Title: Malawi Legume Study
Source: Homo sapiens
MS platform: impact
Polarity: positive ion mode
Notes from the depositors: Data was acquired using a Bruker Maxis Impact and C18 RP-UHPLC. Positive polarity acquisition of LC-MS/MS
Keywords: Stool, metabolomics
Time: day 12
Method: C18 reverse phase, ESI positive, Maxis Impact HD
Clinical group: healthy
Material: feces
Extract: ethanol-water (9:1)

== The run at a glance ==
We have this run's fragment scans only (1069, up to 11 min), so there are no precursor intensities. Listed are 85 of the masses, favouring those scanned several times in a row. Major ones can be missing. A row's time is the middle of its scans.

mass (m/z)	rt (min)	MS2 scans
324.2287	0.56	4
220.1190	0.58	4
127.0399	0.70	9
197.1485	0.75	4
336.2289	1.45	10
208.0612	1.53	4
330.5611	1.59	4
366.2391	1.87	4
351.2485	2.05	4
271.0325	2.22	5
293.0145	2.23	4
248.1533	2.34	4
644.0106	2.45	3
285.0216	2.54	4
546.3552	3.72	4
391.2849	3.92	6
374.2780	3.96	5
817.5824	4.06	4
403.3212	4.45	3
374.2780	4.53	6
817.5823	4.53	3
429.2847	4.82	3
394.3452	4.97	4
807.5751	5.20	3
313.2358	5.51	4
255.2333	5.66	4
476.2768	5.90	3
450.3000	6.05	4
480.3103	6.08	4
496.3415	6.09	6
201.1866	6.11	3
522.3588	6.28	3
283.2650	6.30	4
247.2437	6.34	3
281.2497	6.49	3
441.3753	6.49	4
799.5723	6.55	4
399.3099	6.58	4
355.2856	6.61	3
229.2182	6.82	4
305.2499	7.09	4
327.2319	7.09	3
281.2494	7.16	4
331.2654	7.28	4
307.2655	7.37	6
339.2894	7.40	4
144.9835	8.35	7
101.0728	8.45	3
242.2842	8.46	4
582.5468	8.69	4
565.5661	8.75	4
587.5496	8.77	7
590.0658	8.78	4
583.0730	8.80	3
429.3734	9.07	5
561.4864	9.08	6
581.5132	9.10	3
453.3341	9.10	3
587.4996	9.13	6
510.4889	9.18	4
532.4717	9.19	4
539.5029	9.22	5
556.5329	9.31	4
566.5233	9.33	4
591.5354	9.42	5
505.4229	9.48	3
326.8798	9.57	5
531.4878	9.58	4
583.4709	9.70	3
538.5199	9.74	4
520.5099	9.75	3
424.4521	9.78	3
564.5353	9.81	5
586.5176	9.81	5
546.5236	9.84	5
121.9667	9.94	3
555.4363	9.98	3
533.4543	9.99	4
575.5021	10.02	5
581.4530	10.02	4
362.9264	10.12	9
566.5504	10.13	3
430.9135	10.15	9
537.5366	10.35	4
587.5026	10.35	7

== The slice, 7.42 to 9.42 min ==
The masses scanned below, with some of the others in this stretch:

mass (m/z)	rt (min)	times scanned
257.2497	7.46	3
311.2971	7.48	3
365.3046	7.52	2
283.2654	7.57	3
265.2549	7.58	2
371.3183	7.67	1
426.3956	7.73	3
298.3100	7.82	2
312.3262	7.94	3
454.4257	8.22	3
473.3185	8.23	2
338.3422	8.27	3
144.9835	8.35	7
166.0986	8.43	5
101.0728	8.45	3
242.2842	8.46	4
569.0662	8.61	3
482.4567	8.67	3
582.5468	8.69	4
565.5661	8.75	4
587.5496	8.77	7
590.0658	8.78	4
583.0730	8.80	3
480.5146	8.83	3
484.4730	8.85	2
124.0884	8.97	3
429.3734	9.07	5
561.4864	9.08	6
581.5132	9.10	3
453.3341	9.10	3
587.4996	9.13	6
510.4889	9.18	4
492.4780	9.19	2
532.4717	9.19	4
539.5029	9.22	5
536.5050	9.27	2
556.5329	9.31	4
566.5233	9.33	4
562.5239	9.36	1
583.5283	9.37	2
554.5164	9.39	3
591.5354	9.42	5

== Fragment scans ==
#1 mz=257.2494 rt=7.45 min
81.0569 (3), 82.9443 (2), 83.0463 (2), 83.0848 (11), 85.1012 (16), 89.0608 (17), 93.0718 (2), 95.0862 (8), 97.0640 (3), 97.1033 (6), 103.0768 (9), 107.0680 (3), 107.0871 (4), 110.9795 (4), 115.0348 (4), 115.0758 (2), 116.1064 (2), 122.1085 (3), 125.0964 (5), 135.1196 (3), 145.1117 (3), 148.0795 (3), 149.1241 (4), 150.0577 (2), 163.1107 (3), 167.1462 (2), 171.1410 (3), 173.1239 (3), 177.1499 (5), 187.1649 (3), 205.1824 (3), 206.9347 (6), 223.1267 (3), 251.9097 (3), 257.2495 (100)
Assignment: Composition C16H33O2+; not identified further.
Structure candidates for C16H32O2 [M+H]+, most likely first:
- 21% Methyl pentadecanoate, CCCCCCCCCCCCCCC(=O)OC
- 4% Palmitic acid, CCCCCCCCCCCCCCCC(=O)O
- 4% Ethyl myristate, CCCCCCCCCCCCCC(=O)OCC
- 71% other
Peak formulas, by exact mass:
- m/z 83.0848 C6H11+
- m/z 85.1012 C6H13+
- m/z 93.0718 C7H9+
- m/z 95.0862 C7H11+
- m/z 97.0640 C6H9O+
- m/z 97.1033 C7H13+
- m/z 103.0768 C5H11O2+
- m/z 107.0871 C8H11+
- m/z 115.0758 C6H11O2+
- m/z 125.0964 C8H13O+
- m/z 171.1410 C10H19O2+
- m/z 257.2495 C16H33O2+ precursor

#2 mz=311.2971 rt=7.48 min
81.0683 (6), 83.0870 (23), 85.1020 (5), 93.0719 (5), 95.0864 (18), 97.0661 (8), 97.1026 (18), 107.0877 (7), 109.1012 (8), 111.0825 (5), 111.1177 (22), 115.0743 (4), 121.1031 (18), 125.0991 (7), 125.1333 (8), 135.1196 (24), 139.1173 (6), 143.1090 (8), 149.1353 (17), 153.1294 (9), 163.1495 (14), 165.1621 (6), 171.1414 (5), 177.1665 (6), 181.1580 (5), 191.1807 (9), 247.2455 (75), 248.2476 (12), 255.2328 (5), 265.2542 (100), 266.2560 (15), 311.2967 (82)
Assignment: Likely formula C20H38O2 ([M+H]+, ion C20H39O2+).
Peak formulas, by exact mass:
- m/z 83.0870 C6H11+
- m/z 85.1020 C6H13+
- m/z 93.0719 C7H9+
- m/z 95.0864 C7H11+
- m/z 97.0661 C6H9O+
- m/z 97.1026 C7H13+
- m/z 107.0877 C8H11+
- m/z 109.1012 C8H13+
- m/z 111.0825 C7H11O+
- m/z 111.1177 C8H15+
- m/z 115.0743 C6H11O2+
- m/z 121.1031 C9H13+
- m/z 125.1333 C9H17+
- m/z 143.1090 C8H15O2+
- m/z 153.1294 C10H17O+
- m/z 163.1495 C12H19+
- m/z 181.1580 C12H21O+
- m/z 247.2455 C18H31+
- m/z 255.2328 C16H31O2+
- m/z 265.2542 C18H33O+
- m/z 311.2967 C20H39O2+ precursor

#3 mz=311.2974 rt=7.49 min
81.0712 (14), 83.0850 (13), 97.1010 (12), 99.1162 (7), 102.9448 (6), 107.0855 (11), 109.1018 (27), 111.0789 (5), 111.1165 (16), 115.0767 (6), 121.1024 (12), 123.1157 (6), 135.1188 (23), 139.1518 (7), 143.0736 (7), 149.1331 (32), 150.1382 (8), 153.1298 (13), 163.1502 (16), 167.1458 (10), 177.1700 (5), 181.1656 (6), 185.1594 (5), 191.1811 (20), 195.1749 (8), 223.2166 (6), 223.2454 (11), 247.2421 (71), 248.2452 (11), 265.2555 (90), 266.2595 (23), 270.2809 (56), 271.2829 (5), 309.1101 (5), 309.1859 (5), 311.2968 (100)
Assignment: Likely formula C20H38O2 ([M+H]+, ion C20H39O2+).
Peak formulas, by exact mass:
- m/z 81.0712 C6H9+
- m/z 83.0850 C6H11+
- m/z 97.1010 C7H13+
- m/z 99.1162 C7H15+
- m/z 107.0855 C8H11+
- m/z 109.1018 C8H13+
- m/z 111.1165 C8H15+
- m/z 115.0767 C6H11O2+
- m/z 121.1024 C9H13+
- m/z 123.1157 C9H15+
- m/z 135.1188 C10H15+
- m/z 149.1331 C11H17+
- m/z 153.1298 C10H17O+
- m/z 163.1502 C12H19+
- m/z 167.1458 C11H19O+
- m/z 195.1749 C13H23O+
- m/z 223.2454 C16H31+
- m/z 247.2421 C18H31+
- m/z 265.2555 C18H33O+
- m/z 311.2968 C20H39O2+ precursor

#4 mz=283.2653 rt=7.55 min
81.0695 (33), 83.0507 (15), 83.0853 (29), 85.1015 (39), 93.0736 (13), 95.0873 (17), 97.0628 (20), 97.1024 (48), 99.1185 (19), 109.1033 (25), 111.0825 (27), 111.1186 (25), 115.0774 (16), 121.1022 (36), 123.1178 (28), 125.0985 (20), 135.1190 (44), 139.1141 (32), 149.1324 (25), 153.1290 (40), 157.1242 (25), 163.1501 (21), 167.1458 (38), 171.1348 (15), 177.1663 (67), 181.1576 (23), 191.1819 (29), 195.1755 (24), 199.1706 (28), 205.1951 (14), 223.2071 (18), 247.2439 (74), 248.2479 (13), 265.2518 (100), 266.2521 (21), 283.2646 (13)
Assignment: Composition C18H35O2+; not identified further.
Peak formulas, by exact mass:
- m/z 81.0695 C6H9+
- m/z 83.0507 C5H7O+
- m/z 83.0853 C6H11+
- m/z 85.1015 C6H13+
- m/z 95.0873 C7H11+
- m/z 97.1024 C7H13+
- m/z 99.1185 C7H15+
- m/z 109.1033 C8H13+
- m/z 111.0825 C7H11O+
- m/z 111.1186 C8H15+
- m/z 115.0774 C6H11O2+
- m/z 121.1022 C9H13+
- m/z 123.1178 C9H15+
- m/z 125.0985 C8H13O+
- m/z 135.1190 C10H15+
- m/z 139.1141 C9H15O+
- m/z 149.1324 C11H17+
- m/z 153.1290 C10H17O+
- m/z 157.1242 C9H17O2+
- m/z 167.1458 C11H19O+
- m/z 181.1576 C12H21O+
- m/z 195.1755 C13H23O+
- m/z 199.1706 C12H23O2+
- m/z 205.1951 C15H25+
- m/z 223.2071 C15H27O+
- m/z 247.2439 C18H31+
- m/z 265.2518 C18H33O+
- m/z 283.2646 C18H35O2+ precursor

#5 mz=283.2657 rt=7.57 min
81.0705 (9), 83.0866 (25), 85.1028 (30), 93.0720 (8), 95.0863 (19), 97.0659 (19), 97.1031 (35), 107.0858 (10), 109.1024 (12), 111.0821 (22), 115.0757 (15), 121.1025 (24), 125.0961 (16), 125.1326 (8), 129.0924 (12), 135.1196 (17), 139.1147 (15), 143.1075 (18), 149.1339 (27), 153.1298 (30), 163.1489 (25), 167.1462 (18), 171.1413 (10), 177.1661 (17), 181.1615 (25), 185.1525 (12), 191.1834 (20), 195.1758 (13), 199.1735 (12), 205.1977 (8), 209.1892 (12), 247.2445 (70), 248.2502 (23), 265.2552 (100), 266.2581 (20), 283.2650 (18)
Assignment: Likely formula C18H34O2 ([M+H]+, ion C18H35O2+).
Peak formulas, by exact mass:
- m/z 81.0705 C6H9+
- m/z 83.0866 C6H11+
- m/z 85.1028 C6H13+
- m/z 93.0720 C7H9+
- m/z 95.0863 C7H11+
- m/z 97.0659 C6H9O+
- m/z 97.1031 C7H13+
- m/z 107.0858 C8H11+
- m/z 109.1024 C8H13+
- m/z 111.0821 C7H11O+
- m/z 115.0757 C6H11O2+
- m/z 121.1025 C9H13+
- m/z 125.0961 C8H13O+
- m/z 125.1326 C9H17+
- m/z 129.0924 C7H13O2+
- m/z 143.1075 C8H15O2+
- m/z 149.1339 C11H17+
- m/z 153.1298 C10H17O+
- m/z 181.1615 C12H21O+
- m/z 185.1525 C11H21O2+
- m/z 195.1758 C13H23O+
- m/z 205.1977 C15H25+
- m/z 209.1892 C14H25O+
- m/z 247.2445 C18H31+
- m/z 265.2552 C18H33O+
- m/z 283.2650 C18H35O2+ precursor

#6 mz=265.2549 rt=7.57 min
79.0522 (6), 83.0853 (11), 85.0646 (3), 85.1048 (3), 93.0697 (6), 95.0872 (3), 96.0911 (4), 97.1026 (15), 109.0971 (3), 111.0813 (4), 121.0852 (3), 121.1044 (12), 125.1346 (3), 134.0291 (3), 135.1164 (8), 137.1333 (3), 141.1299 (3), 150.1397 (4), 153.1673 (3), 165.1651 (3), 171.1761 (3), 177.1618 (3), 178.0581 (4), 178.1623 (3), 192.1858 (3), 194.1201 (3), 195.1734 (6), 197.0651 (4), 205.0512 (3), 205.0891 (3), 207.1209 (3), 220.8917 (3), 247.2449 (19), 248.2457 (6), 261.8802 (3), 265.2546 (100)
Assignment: Appears at about the same time as scan 5, and the two masses fit one molecule, C18H34O2, as [M+H]+ there and [M+H-H2O]+ here. That would make the ion C18H33O+.
Peak formulas, by exact mass:
- m/z 83.0853 C6H11+
- m/z 85.0646 C5H9O+
- m/z 93.0697 C7H9+
- m/z 95.0872 C7H11+
- m/z 97.1026 C7H13+
- m/z 111.0813 C7H11O+
- m/z 125.1346 C9H17+
- m/z 135.1164 C10H15+
- m/z 137.1333 C10H17+
- m/z 141.1299 C9H17O+
- m/z 165.1651 C12H21+
- m/z 171.1761 C11H23O+
- m/z 195.1734 C13H23O+
- m/z 247.2449 C18H31+
- m/z 265.2546 C18H33O+ precursor

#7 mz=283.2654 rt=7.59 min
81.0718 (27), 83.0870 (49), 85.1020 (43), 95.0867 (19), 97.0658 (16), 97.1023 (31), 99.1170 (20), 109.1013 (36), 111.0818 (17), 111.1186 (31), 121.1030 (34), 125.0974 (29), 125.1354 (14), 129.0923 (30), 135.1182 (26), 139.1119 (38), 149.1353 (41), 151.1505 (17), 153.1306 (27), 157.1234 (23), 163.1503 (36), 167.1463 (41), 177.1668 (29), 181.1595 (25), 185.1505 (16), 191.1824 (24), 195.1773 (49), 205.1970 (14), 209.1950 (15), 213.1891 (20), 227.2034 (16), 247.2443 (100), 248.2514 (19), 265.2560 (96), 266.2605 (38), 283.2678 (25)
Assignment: Likely formula C18H34O2 ([M+H]+, ion C18H35O2+).
Peak formulas, by exact mass:
- m/z 81.0718 C6H9+
- m/z 83.0870 C6H11+
- m/z 85.1020 C6H13+
- m/z 95.0867 C7H11+
- m/z 97.0658 C6H9O+
- m/z 97.1023 C7H13+
- m/z 99.1170 C7H15+
- m/z 109.1013 C8H13+
- m/z 111.0818 C7H11O+
- m/z 111.1186 C8H15+
- m/z 121.1030 C9H13+
- m/z 125.0974 C8H13O+
- m/z 129.0923 C7H13O2+
- m/z 135.1182 C10H15+
- m/z 139.1119 C9H15O+
- m/z 151.1505 C11H19+
- m/z 157.1234 C9H17O2+
- m/z 181.1595 C12H21O+
- m/z 195.1773 C13H23O+
- m/z 205.1970 C15H25+
- m/z 227.2034 C14H27O2+
- m/z 247.2443 C18H31+
- m/z 265.2560 C18H33O+
- m/z 283.2678 C18H35O2+ precursor

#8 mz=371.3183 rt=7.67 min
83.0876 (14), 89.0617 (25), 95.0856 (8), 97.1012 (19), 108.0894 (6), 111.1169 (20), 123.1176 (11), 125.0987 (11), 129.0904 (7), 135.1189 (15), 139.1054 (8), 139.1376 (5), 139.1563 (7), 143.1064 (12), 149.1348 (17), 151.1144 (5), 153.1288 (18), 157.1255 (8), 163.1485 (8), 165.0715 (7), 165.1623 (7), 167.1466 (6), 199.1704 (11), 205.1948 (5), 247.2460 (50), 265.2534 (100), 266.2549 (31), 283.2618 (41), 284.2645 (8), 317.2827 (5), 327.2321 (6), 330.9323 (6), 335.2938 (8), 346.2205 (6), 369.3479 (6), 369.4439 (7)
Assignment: Likely formula C22H42O4 ([M+H]+, ion C22H43O4+).
Structure candidates for C22H42O4 [M+H]+, most likely first:
- 8% 12-butanoyloxyoctadecanoic acid, CCCCCCC(CCCCCCCCCCC(=O)O)OC(=O)CCC
- 6% 9-butanoyloxyoctadecanoic acid, CCCCCCCCCC(CCCCCCCC(=O)O)OC(=O)CCC
- 86% other
Peak formulas, by exact mass:
- m/z 83.0876 C6H11+
- m/z 95.0856 C7H11+
- m/z 97.1012 C7H13+
- m/z 111.1169 C8H15+
- m/z 123.1176 C9H15+
- m/z 125.0987 C8H13O+
- m/z 129.0904 C7H13O2+
- m/z 135.1189 C10H15+
- m/z 143.1064 C8H15O2+
- m/z 149.1348 C11H17+
- m/z 151.1144 C10H15O+
- m/z 153.1288 C10H17O+
- m/z 163.1485 C12H19+
- m/z 199.1704 C12H23O2+
- m/z 265.2534 C18H33O+
- m/z 283.2618 C18H35O2+
- m/z 317.2827 C22H37O+
- m/z 335.2938 C22H39O2+

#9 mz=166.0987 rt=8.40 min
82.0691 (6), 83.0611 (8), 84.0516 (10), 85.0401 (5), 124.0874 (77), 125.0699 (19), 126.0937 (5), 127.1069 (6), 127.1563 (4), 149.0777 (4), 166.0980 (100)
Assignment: Likely formula C8H11N3O ([M+H]+, ion C8H12N3O+).
Structure candidates for C8H11N3O [M+H]+, most likely first:
- 7% CC(=O)Nc1cnc(C)nc1C (in silico)
- 7% N-(2,5-dimethylpyrimidin-4-yl)acetamide, CC(=O)Nc1nc(C)ncc1C (in silico)
- 6% N-(4,6-dimethylpyrimidin-2-yl)acetamide, CC(=O)Nc1nc(C)cc(C)n1
- 6% 1-(4,6-dimethyl-1,3,5-triazin-2-yl)propan-2-one, CC(=O)Cc1nc(C)nc(C)n1
- 3% N-(2,6-dimethylpyrimidin-4-yl)acetamide, CC(=O)Nc1cc(C)nc(C)n1 (in silico)
- 71% other
Peak formulas, by exact mass:
- m/z 83.0611 C4H7N2+
- m/z 85.0401 C3H5N2O+
- m/z 124.0874 C6H10N3+
- m/z 125.0699 C6H9N2O+
- m/z 166.0980 C8H12N3O+ precursor

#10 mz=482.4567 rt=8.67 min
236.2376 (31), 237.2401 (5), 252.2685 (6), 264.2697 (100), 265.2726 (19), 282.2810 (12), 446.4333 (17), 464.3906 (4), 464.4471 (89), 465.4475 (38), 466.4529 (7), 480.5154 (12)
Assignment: Cer 30:1;O2, C30H59NO3, [M+H]+; ceramide by its class-specific fragments.
Peak formulas, by exact mass:
- m/z 236.2376 C16H30N+
- m/z 252.2685 C17H34N+
- m/z 264.2697 C18H34N+
- m/z 282.2810 C18H36NO+
- m/z 446.4333 C30H56NO+
- m/z 464.4471 C30H58NO2+

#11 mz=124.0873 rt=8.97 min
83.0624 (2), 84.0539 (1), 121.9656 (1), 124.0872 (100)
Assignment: Composition C6H10N3+; not identified further.
Peak formulas, by exact mass:
- m/z 83.0624 C4H7N2+
- m/z 124.0872 C6H10N3+ precursor

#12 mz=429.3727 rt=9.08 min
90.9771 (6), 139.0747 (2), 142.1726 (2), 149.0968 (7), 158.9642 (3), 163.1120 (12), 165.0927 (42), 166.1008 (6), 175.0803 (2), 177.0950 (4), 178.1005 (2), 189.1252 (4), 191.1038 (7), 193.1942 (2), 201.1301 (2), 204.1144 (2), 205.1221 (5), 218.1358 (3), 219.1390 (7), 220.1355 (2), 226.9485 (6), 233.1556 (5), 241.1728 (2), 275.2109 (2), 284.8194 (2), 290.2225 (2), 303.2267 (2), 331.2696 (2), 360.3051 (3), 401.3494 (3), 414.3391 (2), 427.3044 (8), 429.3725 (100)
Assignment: Composition C29H49O2+; not identified further.
Peak formulas, by exact mass:
- m/z 139.0747 C8H11O2+
- m/z 149.0968 C10H13O+
- m/z 163.1120 C11H15O+
- m/z 165.0927 C10H13O2+
- m/z 193.1942 C14H25+
- m/z 201.1301 C14H17O+
- m/z 205.1221 C13H17O2+
- m/z 219.1390 C14H19O2+
- m/z 233.1556 C15H21O2+
- m/z 429.3725 C29H49O2+ precursor

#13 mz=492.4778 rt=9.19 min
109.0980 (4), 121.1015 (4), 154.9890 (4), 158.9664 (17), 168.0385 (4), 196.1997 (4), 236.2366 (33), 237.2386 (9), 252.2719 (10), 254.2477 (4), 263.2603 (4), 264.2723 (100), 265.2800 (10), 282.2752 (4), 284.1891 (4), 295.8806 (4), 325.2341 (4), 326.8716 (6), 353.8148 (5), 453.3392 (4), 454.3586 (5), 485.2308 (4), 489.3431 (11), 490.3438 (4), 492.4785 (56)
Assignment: Composition C32H62NO2+; not identified further. Likely class: Sphingolipids.
Peak formulas, by exact mass:
- m/z 121.1015 C9H13+
- m/z 236.2366 C16H30N+
- m/z 252.2719 C17H34N+
- m/z 254.2477 C16H32NO+
- m/z 264.2723 C18H34N+
- m/z 492.4785 C32H62NO2+ precursor

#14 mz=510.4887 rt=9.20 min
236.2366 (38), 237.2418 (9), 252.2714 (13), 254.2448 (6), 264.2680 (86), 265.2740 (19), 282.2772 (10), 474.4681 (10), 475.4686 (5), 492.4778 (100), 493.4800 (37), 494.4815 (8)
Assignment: Level 3: Cer 32:1;O2 | C32H63NO3 | [M+H]+.
Peak formulas, by exact mass:
- m/z 236.2366 C16H30N+
- m/z 252.2714 C17H34N+
- m/z 264.2680 C18H34N+
- m/z 474.4681 C32H60NO+
- m/z 492.4778 C32H62NO2+

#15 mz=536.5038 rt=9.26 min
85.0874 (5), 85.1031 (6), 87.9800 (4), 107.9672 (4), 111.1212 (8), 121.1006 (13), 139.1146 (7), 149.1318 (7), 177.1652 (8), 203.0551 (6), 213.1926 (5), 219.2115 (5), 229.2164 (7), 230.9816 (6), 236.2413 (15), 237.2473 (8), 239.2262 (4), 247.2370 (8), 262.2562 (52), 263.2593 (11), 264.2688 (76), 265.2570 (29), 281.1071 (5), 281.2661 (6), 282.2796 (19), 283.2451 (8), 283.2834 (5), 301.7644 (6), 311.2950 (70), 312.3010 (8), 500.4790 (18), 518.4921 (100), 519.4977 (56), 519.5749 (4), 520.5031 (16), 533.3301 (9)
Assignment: Lipid: Cer 34:2;O2 (C34H65NO3, [M+H]+).
Peak formulas, by exact mass:
- m/z 85.1031 C6H13+
- m/z 121.1006 C9H13+
- m/z 149.1318 C11H17+
- m/z 177.1652 C13H21+
- m/z 219.2115 C16H27+
- m/z 229.2164 C14H29O2+
- m/z 236.2413 C16H30N+
- m/z 262.2562 C18H32N+
- m/z 264.2688 C18H34N+
- m/z 265.2570 C18H33O+
- m/z 282.2796 C18H36NO+
- m/z 283.2451 C21H31+
- m/z 311.2950 C20H39O2+
- m/z 518.4921 C34H64NO2+

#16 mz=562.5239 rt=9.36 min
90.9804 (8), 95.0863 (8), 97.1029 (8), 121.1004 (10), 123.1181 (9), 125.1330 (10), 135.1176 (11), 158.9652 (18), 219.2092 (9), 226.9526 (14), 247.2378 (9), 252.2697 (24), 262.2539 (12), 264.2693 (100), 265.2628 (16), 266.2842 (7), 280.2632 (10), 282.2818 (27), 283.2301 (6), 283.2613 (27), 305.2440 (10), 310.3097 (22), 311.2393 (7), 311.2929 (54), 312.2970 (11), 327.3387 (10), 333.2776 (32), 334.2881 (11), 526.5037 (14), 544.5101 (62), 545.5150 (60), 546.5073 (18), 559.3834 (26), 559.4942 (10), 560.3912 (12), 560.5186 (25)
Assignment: Cer 18:1;O2/18:2, C36H67NO3, [M+H]+; ceramide by its class-specific fragments.
Peak formulas, by exact mass:
- m/z 95.0863 C7H11+
- m/z 97.1029 C7H13+
- m/z 121.1004 C9H13+
- m/z 123.1181 C9H15+
- m/z 125.1330 C9H17+
- m/z 135.1176 C10H15+
- m/z 252.2697 C17H34N+
- m/z 262.2539 C18H32N+
- m/z 264.2693 C18H34N+
- m/z 266.2842 C18H36N+
- m/z 280.2632 C18H34NO+
- m/z 282.2818 C18H36NO+
- m/z 283.2301 C17H31O3+
- m/z 310.3097 C20H40NO+
- m/z 311.2929 C20H39O2+
- m/z 333.2776 C22H37O2+
- m/z 526.5037 C36H64NO+
- m/z 544.5101 C36H66NO2+

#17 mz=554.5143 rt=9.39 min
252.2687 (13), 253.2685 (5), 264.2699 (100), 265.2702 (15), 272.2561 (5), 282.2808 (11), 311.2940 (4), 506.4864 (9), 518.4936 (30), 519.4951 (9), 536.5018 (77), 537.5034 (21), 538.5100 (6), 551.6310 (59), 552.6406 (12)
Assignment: Likely formula C34H67NO4 ([M+H]+, ion C34H68NO4+). Likely class: Organooxygen compounds.
Peak formulas, by exact mass:
- m/z 252.2687 C17H34N+
- m/z 264.2699 C18H34N+
- m/z 282.2808 C18H36NO+
- m/z 311.2940 C20H39O2+
- m/z 518.4936 C34H64NO2+
- m/z 536.5018 C34H66NO3+

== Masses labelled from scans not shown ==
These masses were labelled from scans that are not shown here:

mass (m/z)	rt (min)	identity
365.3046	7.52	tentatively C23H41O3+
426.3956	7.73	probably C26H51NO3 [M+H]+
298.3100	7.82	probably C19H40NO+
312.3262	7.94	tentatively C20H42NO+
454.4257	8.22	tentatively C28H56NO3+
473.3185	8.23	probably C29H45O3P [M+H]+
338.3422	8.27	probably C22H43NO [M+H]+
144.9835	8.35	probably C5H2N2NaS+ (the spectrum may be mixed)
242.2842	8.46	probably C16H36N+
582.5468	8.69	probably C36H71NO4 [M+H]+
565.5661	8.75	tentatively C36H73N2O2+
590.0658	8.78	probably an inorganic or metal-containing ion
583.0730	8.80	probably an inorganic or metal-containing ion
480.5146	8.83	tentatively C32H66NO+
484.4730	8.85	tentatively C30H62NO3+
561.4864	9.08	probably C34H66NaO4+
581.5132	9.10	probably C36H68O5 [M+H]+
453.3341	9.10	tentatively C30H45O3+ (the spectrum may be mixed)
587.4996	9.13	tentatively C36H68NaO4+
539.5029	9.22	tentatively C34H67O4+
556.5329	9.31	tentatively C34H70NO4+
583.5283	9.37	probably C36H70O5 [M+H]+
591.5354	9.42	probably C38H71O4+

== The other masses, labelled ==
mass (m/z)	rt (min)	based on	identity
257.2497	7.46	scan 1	C16H33O2+
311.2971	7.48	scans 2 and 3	probably C20H38O2 [M+H]+
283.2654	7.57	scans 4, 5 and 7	probably C18H34O2 [M+H]+
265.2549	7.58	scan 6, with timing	probably [M+H-H2O]+ of the molecule that gives 283.2654 (C18H34O2)
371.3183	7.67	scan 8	probably C22H42O4 [M+H]+
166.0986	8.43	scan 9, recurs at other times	probably C8H11N3O [M+H]+ (perhaps background, or a peak's tail)
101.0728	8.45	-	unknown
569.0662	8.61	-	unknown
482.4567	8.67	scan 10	Cer 30:1;O2, C30H59NO3 [M+H]+
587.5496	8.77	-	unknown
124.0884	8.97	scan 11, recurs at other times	C6H10N3+ (perhaps background, or a peak's tail)
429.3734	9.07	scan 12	C29H49O2+
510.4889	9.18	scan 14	Cer 32:1;O2, C32H63NO3 [M+H]+
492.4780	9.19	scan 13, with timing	probably [M+H-H2O]+ of the molecule that gives 510.4889 (Cer 32:1;O2)
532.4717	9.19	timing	probably [M+Na]+ of the molecule that gives 510.4889 (Cer 32:1;O2)
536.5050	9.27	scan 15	Cer 34:2;O2, C34H65NO3 [M+H]+
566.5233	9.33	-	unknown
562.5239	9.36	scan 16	Cer 18:1;O2/18:2, C36H67NO3 [M+H]+
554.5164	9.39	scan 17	probably C34H67NO4 [M+H]+

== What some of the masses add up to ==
- At 7.57 min, 2 masses probably come from one molecule, C18H34O2: 283.2654 [M+H]+ and 265.2549 [M+H-H2O]+.
- At 9.18 min, 3 masses probably come from one molecule, Cer 32:1;O2 (C32H63NO3): 510.4889 [M+H]+, 532.4717 [M+Na]+ and 492.4780 [M+H-H2O]+.